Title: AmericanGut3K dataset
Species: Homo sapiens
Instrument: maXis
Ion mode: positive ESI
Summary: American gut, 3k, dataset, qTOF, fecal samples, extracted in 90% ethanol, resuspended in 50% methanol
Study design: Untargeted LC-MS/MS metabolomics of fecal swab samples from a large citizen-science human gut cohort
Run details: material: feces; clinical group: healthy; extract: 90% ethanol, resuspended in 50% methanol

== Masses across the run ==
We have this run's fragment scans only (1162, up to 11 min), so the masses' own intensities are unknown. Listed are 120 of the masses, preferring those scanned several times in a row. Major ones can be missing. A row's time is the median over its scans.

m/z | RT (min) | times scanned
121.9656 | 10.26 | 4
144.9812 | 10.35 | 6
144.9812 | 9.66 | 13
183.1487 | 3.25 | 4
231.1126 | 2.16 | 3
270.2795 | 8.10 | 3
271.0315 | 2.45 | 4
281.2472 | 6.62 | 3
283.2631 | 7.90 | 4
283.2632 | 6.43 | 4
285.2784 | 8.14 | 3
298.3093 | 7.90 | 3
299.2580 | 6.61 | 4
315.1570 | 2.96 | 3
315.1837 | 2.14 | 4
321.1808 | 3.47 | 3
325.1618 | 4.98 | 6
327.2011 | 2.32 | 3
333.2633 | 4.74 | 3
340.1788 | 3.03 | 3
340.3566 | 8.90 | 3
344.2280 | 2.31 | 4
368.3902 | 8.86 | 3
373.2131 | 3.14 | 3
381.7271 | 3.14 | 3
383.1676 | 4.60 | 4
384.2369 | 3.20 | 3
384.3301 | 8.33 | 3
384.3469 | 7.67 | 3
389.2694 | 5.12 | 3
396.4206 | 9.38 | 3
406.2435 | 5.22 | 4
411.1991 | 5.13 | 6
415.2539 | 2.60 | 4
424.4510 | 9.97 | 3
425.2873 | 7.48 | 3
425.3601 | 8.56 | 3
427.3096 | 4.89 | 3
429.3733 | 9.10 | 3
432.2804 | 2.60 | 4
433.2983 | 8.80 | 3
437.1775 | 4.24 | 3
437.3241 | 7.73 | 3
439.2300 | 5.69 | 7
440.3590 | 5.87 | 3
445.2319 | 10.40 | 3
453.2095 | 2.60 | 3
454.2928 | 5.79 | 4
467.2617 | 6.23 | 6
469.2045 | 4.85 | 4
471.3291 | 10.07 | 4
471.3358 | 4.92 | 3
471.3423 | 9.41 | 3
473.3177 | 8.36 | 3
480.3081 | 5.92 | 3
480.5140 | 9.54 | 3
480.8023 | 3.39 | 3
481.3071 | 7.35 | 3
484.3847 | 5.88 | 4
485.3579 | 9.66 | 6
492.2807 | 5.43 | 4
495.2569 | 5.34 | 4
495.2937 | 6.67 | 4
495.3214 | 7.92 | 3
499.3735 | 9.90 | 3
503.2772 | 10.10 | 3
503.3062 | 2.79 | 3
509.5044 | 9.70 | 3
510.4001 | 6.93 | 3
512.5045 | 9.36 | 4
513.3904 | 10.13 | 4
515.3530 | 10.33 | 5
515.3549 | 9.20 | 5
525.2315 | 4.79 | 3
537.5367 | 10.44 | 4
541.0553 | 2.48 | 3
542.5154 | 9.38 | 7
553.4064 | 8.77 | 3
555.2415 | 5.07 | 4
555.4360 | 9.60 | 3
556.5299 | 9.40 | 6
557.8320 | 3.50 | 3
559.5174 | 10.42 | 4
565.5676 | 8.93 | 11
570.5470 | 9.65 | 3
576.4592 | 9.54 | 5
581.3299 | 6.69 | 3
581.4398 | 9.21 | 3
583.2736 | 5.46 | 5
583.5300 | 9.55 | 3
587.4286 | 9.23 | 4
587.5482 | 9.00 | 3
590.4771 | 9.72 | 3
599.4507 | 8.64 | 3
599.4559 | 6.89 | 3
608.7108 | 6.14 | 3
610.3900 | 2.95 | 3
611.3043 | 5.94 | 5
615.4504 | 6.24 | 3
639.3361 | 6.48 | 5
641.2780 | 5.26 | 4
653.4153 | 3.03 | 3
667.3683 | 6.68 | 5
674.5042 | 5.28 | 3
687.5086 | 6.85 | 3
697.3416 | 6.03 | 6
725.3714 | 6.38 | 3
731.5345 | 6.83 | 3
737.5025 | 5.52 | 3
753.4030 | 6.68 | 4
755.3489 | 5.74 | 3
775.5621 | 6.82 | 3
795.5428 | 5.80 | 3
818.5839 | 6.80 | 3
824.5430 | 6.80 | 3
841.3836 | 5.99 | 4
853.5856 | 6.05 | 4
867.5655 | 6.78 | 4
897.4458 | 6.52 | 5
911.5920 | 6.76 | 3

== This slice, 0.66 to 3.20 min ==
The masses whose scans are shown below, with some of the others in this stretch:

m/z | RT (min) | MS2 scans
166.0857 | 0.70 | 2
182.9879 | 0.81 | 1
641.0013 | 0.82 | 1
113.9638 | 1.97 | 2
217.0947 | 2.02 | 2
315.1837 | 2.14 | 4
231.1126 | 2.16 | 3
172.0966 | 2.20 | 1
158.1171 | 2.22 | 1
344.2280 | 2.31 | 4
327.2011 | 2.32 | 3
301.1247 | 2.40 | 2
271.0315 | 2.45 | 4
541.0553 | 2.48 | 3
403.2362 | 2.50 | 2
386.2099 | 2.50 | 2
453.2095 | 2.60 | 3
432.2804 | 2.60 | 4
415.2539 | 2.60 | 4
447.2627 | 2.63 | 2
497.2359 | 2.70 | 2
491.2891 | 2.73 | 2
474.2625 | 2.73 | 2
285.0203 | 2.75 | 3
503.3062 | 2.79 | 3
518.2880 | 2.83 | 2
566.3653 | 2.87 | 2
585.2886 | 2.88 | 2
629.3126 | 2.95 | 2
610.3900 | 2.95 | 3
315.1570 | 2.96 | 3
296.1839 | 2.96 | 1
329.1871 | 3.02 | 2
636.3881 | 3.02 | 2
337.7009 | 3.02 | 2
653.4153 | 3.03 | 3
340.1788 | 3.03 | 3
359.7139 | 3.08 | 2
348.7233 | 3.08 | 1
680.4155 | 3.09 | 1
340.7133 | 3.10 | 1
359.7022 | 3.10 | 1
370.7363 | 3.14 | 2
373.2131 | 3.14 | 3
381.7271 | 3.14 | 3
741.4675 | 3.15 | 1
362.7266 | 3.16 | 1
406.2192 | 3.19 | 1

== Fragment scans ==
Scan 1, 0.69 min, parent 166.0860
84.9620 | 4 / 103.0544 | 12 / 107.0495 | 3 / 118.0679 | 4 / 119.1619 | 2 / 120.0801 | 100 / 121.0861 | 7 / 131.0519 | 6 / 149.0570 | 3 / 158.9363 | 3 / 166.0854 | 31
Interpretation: Ion formula C9H12NO2+; adduct and structure open.
Peaks: 103.0544 = C8H7+ | 120.0801 = C8H10N+ | 166.0854 = precursor

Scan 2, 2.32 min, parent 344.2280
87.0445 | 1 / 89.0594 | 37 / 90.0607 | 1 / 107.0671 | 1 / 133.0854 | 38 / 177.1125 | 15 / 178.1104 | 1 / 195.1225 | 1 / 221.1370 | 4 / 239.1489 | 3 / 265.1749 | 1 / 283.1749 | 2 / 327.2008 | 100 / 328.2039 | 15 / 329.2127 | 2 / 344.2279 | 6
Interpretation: [M+NH4]+ of C14H30O8: heptaethylene glycol, OCCOCCOCCOCCOCCOCCOCCO.
Candidates for C14H30O8 [M+NH4]+, with the chance of each: heptaethylene glycol, OCCOCCOCCOCCOCCOCCOCCO, p=97% | other, p=3%
Peaks: 89.0594 = C4H9O2+ (piece *CCOCCO) | 133.0854 = C6H13O3+ (piece *CCOCCOCCO) | 177.1125 = C8H17O4+ (piece *CCOCCOCCOCCO) | 327.2008 = C14H31O8+ | 344.2279 = precursor

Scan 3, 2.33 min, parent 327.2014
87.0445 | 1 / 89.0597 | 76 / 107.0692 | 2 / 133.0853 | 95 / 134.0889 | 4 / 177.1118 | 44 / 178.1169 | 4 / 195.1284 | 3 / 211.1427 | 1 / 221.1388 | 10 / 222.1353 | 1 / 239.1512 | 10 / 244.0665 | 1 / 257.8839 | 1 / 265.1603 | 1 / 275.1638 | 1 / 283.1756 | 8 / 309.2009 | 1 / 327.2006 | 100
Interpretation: Comes out with scan 2, and together they fit one molecule, C14H30O8, as [M+NH4]+ there and [M+H]+ here. The ion is then C14H31O8+.
Peaks: 89.0597 = C4H9O2+ | 133.0853 = C6H13O3+ | 177.1118 = C8H17O4+ | 221.1388 = C10H21O5+ | 283.1756 = C12H27O7+ | 327.2006 = precursor

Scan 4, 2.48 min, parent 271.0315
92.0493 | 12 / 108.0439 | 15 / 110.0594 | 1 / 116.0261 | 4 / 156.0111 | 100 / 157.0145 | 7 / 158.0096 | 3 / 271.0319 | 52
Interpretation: Neutral formula C9H10N4O2S2 ([M+H]+); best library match sulfamethizole, SMILES Cc1nnc(NS(=O)(=O)c2ccc(N)cc2)s1.
Peaks: 92.0493 = C6H6N+ (piece *c1ccc(N)cc1) | 108.0439 = C6H6NO+ | 156.0111 = C6H6NO2S+ (piece *S(=O)(=O)c1ccc(N)cc1) | 158.0096 = C6H8NS2+ | 271.0319 = precursor

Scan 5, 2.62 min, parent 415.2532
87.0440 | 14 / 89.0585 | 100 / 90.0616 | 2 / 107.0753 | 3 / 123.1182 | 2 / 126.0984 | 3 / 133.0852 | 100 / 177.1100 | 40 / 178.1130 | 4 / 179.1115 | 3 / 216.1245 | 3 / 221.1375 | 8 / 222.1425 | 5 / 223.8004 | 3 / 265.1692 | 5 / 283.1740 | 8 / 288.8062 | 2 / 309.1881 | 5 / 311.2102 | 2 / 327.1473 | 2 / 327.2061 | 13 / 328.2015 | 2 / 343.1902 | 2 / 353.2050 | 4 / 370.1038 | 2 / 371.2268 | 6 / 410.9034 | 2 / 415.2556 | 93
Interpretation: Level 2: Nonaethylene glycol | C18H38O10 | [M+H]+ | O(CCOCCO)CCOCCOCCOCCOCCOCCOCCO.
Peaks: 87.0440 = C4H7O2+ | 89.0585 = C4H9O2+ (piece *CCOCCO) | 133.0852 = C6H13O3+ (piece *CCOCCOCCO) | 221.1375 = C10H21O5+ (piece *CCOCCOCCOCCOCCO) | 283.1740 = C12H27O7+ (piece *OCCOCCOCCOCCOCCOCCO) | 309.1881 = C14H29O7+ (piece *CCOCCOCCOCCOCCOCCOCCO) | 371.2268 = C16H35O9+ | 415.2556 = precursor

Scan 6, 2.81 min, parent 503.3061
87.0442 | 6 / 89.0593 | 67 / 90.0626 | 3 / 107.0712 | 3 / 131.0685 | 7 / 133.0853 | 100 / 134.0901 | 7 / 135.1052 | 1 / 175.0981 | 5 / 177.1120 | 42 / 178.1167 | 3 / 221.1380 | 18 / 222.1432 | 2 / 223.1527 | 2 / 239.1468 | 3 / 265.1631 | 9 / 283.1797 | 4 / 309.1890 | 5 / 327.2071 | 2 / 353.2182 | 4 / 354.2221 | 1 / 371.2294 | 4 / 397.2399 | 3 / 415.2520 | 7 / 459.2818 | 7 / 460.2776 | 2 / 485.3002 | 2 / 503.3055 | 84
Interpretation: Putatively undecaethylene glycol (C22H46O12, [M+H]+): OCCOCCOCCOCCOCCOCCOCCOCCOCCOCCOCCO.
Peaks: 87.0442 = C4H7O2+ | 89.0593 = C4H9O2+ (piece *CCOCCO) | 133.0853 = C6H13O3+ (piece *CCOCCOCCO) | 177.1120 = C8H17O4+ (piece *CCOCCOCCOCCO) | 221.1380 = C10H21O5+ (piece *CCOCCOCCOCCOCCO) | 265.1631 = C12H25O6+ (piece *CCOCCOCCOCCOCCOCCO) | 459.2818 = C20H43O11+ | 503.3055 = precursor

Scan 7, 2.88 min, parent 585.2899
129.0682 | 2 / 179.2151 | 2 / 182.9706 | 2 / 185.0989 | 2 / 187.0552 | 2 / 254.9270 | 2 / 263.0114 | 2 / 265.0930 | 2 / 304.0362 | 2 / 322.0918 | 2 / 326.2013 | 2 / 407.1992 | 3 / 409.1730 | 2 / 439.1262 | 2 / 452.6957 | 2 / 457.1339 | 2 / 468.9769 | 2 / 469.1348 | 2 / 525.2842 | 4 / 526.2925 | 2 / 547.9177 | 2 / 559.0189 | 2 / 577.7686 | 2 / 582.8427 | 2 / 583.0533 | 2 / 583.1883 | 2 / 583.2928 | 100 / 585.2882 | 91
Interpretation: Best ion formula, uncertain: C24H50KO13+. A better scan would help confirm this.

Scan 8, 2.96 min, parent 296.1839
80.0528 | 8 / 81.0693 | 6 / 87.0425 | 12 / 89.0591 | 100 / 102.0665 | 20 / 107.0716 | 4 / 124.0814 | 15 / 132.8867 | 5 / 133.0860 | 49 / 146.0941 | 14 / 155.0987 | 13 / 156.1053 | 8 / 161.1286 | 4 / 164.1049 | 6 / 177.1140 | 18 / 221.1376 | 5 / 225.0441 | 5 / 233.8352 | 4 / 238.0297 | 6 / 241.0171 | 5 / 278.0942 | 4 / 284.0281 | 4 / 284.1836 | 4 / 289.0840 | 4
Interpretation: Best ion formula, uncertain: C16H26NO4+. A better scan would help confirm this.
Peaks: 81.0693 = C6H9+

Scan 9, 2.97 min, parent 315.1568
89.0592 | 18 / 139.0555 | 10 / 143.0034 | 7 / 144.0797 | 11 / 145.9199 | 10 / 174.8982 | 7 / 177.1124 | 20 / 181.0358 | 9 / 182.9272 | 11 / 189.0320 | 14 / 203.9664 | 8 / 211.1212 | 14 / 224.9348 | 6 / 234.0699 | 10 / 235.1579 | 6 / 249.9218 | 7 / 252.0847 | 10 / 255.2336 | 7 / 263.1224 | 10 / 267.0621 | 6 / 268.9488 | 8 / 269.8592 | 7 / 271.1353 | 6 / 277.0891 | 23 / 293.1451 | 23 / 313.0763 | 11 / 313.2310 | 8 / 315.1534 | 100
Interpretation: By mass alone: 144.0797 C10H10N+, 89.0592 C4H9O2+. Possible markers: 89.0592 (polyethylene glycol unit). Formula: undetermined. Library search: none.

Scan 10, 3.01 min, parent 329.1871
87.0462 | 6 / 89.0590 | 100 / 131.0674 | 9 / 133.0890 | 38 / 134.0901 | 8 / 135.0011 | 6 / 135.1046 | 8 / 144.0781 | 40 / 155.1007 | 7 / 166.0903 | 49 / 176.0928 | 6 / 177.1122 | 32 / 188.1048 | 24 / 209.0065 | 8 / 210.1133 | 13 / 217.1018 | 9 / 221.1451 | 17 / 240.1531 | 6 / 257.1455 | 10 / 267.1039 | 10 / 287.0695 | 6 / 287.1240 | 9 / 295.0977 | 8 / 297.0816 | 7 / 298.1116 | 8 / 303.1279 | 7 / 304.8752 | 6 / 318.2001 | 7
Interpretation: Best ion formula, uncertain: C19H25N2O3+. A better scan would help confirm this.
Peaks: 133.0890 = C9H11N+• | 210.1133 = C11H16NO3+ | 217.1018 = C17H13+

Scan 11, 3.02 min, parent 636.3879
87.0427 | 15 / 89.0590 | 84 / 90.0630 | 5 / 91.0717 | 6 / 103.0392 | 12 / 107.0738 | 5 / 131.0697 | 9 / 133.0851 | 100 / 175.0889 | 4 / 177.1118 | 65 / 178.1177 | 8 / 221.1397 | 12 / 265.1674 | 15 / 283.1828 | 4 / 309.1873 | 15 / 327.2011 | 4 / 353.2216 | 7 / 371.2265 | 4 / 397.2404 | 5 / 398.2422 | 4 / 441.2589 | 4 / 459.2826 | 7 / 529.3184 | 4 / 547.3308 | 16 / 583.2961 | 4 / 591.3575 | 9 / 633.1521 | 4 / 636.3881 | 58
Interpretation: By mass alone: 103.0392 C4H7O3+, 89.0590 C4H9O2+. Possible markers: 89.0590 (polyethylene glycol unit). Formula: undetermined. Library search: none.

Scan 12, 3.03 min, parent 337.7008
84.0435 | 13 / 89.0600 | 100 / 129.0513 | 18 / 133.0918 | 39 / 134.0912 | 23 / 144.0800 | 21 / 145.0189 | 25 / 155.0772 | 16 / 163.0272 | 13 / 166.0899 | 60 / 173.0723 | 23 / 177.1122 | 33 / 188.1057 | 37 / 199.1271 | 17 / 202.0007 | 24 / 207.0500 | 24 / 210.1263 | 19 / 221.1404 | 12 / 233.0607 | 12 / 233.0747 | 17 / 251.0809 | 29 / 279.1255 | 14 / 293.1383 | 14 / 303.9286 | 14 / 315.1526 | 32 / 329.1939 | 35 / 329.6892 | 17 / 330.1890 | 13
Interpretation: By mass alone: 89.0600 C4H9O2+, 84.0435 C4H6NO+. Possible markers: 89.0600 (polyethylene glycol unit). Formula: undetermined. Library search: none.

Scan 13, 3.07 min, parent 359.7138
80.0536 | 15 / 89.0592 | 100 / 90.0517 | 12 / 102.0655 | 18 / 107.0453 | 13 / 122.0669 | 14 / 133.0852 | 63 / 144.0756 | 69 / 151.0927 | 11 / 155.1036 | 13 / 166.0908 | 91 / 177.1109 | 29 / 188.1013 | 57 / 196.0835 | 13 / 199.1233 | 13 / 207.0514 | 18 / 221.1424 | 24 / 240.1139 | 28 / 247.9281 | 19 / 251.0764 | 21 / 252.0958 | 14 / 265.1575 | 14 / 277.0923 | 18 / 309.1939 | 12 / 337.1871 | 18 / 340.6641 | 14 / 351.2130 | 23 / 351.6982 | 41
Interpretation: By mass alone: 144.0756 C5H10N3O2+, 102.0655 C3H8N3O+, 89.0592 C4H9O2+. Possible markers: 89.0592 (polyethylene glycol unit). Formula: undetermined. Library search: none.

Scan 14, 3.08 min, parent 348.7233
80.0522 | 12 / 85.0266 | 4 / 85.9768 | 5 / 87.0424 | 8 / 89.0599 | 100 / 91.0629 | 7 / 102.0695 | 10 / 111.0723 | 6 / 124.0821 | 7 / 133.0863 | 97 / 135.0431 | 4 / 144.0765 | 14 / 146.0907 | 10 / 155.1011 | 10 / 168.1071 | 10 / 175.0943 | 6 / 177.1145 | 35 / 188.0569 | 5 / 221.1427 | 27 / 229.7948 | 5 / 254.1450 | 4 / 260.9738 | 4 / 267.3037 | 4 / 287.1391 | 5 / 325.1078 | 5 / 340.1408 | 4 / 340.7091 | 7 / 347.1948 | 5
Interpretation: By mass alone: 133.0863 C6H13O3+, 89.0599 C4H9O2+. Possible markers: 133.0863 (polyethylene glycol unit), 89.0599 (polyethylene glycol unit). Formula: undetermined. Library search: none.

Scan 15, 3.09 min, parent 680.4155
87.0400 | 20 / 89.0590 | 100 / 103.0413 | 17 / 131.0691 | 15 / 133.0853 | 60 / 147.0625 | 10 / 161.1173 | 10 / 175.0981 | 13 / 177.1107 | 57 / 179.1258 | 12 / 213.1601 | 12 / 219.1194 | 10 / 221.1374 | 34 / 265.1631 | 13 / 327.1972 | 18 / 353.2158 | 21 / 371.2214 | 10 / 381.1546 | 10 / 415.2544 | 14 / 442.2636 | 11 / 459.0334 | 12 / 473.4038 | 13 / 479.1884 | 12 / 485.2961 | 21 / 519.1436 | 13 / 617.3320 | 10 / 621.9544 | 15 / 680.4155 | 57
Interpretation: Tentatively HO-PEG15-OH, OCCOCCOCCOCCOCCOCCOCCOCCOCCOCCOCCOCCOCCOCCOCCO (C30H62O16, [M+H]+). What was isolated is the M+1 isotope of that ion.

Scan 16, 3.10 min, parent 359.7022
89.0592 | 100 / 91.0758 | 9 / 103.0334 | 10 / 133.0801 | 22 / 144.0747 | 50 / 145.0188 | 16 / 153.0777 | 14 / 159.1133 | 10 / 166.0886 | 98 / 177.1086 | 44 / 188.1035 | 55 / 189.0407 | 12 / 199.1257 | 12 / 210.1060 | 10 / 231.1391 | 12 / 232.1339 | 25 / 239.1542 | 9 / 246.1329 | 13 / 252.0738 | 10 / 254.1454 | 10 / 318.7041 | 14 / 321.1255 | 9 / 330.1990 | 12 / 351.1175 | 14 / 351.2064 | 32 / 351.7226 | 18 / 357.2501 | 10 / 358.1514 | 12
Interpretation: By mass alone: 91.0758 C4H11O2+, 89.0592 C4H9O2+. Possible markers: 89.0592 (polyethylene glycol unit). Formula: undetermined. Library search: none.

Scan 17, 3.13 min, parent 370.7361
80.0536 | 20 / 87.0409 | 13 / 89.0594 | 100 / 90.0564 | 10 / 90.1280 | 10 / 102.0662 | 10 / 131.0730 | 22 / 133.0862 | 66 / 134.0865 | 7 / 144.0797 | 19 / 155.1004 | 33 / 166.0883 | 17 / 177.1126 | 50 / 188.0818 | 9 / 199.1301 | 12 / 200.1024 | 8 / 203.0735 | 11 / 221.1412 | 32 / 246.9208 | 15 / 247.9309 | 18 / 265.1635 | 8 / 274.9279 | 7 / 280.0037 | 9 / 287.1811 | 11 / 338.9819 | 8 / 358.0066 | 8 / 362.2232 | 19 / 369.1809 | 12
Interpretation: By mass alone: 144.0797 C10H10N+, 133.0862 C6H13O3+, 89.0594 C4H9O2+. Possible markers: 133.0862 (polyethylene glycol unit), 89.0594 (polyethylene glycol unit). Formula: undetermined. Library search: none.

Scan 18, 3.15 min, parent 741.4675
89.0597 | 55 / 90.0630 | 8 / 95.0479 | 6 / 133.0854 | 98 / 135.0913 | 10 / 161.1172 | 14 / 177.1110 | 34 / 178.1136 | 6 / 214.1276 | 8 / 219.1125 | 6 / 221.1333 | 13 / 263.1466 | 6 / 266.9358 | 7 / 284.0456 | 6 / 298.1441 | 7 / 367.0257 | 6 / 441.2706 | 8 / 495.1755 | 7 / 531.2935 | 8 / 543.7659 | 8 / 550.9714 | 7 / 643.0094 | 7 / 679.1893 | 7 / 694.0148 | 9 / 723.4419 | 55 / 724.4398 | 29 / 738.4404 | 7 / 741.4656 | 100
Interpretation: Neutral losses: NH3 to 724.4398. By mass alone: 161.1172 C8H17O3+, 135.0913 C8H11N2+, 89.0597 C4H9O2+. Possible markers: 89.0597 (polyethylene glycol unit). Formula: undetermined. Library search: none.

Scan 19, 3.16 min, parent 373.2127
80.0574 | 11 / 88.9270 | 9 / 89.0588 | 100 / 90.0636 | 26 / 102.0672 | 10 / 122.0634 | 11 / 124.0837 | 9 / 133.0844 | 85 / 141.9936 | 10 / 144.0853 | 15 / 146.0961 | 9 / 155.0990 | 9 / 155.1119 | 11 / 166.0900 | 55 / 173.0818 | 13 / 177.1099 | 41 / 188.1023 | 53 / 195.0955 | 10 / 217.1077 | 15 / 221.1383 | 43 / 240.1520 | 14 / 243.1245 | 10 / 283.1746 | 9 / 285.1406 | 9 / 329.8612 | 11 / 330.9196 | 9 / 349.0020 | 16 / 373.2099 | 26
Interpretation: By mass alone: 146.0961 C10H12N+, 89.0588 C4H9O2+. Possible markers: 89.0588 (polyethylene glycol unit). Formula: undetermined. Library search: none.

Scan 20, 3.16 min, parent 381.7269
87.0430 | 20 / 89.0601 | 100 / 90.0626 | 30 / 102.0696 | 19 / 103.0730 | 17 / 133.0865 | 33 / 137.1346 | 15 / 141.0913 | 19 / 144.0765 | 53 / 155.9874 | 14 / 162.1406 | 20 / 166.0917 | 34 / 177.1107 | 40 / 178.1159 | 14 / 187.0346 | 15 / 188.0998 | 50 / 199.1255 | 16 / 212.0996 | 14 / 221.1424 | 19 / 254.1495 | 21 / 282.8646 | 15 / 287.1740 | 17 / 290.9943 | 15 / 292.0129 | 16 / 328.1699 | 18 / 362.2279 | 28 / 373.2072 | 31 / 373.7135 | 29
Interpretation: By mass alone: 141.0913 C8H13O2+, 133.0865 C6H13O3+, 89.0601 C4H9O2+, 87.0430 C4H7O2+. Possible markers: 133.0865 (polyethylene glycol unit), 89.0601 (polyethylene glycol unit). Formula: undetermined. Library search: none.

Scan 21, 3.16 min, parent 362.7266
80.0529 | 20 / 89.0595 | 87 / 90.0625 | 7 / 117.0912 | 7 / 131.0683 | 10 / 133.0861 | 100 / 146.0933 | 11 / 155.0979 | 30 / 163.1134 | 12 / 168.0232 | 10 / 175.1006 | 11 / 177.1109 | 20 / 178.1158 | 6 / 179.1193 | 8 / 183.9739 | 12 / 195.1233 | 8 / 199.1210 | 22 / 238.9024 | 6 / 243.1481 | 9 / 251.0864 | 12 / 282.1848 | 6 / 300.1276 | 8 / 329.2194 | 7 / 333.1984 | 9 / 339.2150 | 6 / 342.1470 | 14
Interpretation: By mass alone: 133.0861 C6H13O3+, 117.0912 C6H13O2+, 89.0595 C4H9O2+. Possible markers: 133.0861 (polyethylene glycol unit), 89.0595 (polyethylene glycol unit). Formula: undetermined. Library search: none.

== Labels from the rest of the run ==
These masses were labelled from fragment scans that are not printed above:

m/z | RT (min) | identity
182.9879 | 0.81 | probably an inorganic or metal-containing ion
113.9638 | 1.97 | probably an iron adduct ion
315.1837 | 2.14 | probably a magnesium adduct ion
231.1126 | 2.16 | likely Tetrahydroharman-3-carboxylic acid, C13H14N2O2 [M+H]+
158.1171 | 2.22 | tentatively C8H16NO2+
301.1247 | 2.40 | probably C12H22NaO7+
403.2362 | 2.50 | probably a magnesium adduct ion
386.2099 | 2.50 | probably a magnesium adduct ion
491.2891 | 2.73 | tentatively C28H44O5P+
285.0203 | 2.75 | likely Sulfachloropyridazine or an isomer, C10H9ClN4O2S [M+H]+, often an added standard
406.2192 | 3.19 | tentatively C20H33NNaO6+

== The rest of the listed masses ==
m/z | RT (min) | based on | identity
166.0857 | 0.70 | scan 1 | C9H12NO2+
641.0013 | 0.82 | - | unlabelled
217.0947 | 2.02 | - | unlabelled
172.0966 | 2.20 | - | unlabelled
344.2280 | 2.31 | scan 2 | heptaethylene glycol, C14H30O8 [M+NH4]+, usually a lab contaminant
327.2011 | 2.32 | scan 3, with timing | probably [M+H]+ of the molecule that gives 344.2280 (heptaethylene glycol), usually a lab contaminant
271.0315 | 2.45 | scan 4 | putatively sulfamethizole, C9H10N4O2S2 [M+H]+, often an added standard
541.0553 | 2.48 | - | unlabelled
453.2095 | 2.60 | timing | probably [M+K]+ of the molecule that gives 415.2539 (putatively Nonaethylene glycol), usually a lab contaminant
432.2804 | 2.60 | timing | probably [M+NH4]+ of the molecule that gives 415.2539 (putatively Nonaethylene glycol), usually a lab contaminant
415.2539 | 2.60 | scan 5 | putatively Nonaethylene glycol, C18H38O10 [M+H]+, usually a lab contaminant
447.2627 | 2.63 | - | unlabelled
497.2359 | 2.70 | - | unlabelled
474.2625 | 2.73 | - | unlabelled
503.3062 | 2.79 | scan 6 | putatively undecaethylene glycol, C22H46O12 [M+H]+, usually a lab contaminant
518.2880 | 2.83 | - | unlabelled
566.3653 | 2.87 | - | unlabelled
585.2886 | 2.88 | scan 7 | tentatively C24H50KO13+
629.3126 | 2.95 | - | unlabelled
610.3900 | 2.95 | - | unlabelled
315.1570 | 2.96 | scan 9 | unlabelled
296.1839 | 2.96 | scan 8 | tentatively C16H26NO4+
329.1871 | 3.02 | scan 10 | tentatively C19H25N2O3+
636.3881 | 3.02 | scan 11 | unlabelled
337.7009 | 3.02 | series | probably an ethoxylated polymer, in a series with steps of C2H4O
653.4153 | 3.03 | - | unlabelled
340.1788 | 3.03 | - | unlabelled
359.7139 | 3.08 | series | probably an ethoxylated polymer, in a series with steps of C2H4O
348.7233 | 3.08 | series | probably an ethoxylated polymer, in a series with steps of C2H4O
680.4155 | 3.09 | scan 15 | perhaps an isotope peak of C30H63O16+
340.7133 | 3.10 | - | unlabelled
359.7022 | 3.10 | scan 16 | unlabelled
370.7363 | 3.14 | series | probably an ethoxylated polymer, in a series with steps of C2H4O
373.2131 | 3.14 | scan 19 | unlabelled
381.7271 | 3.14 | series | probably an ethoxylated polymer, in a series with steps of C2H4O
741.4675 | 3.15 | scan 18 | unlabelled
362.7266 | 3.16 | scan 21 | unlabelled

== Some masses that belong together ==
- At 2.31 min, 2 masses probably come from one molecule, heptaethylene glycol (C14H30O8), usually a lab contaminant: 344.2280 [M+NH4]+ and 327.2011 [M+H]+.
- At 2.60 min, 3 masses probably come from one molecule, putatively Nonaethylene glycol (C18H38O10), usually a lab contaminant: 415.2539 [M+H]+, 432.2804 [M+NH4]+ and 453.2095 [M+K]+.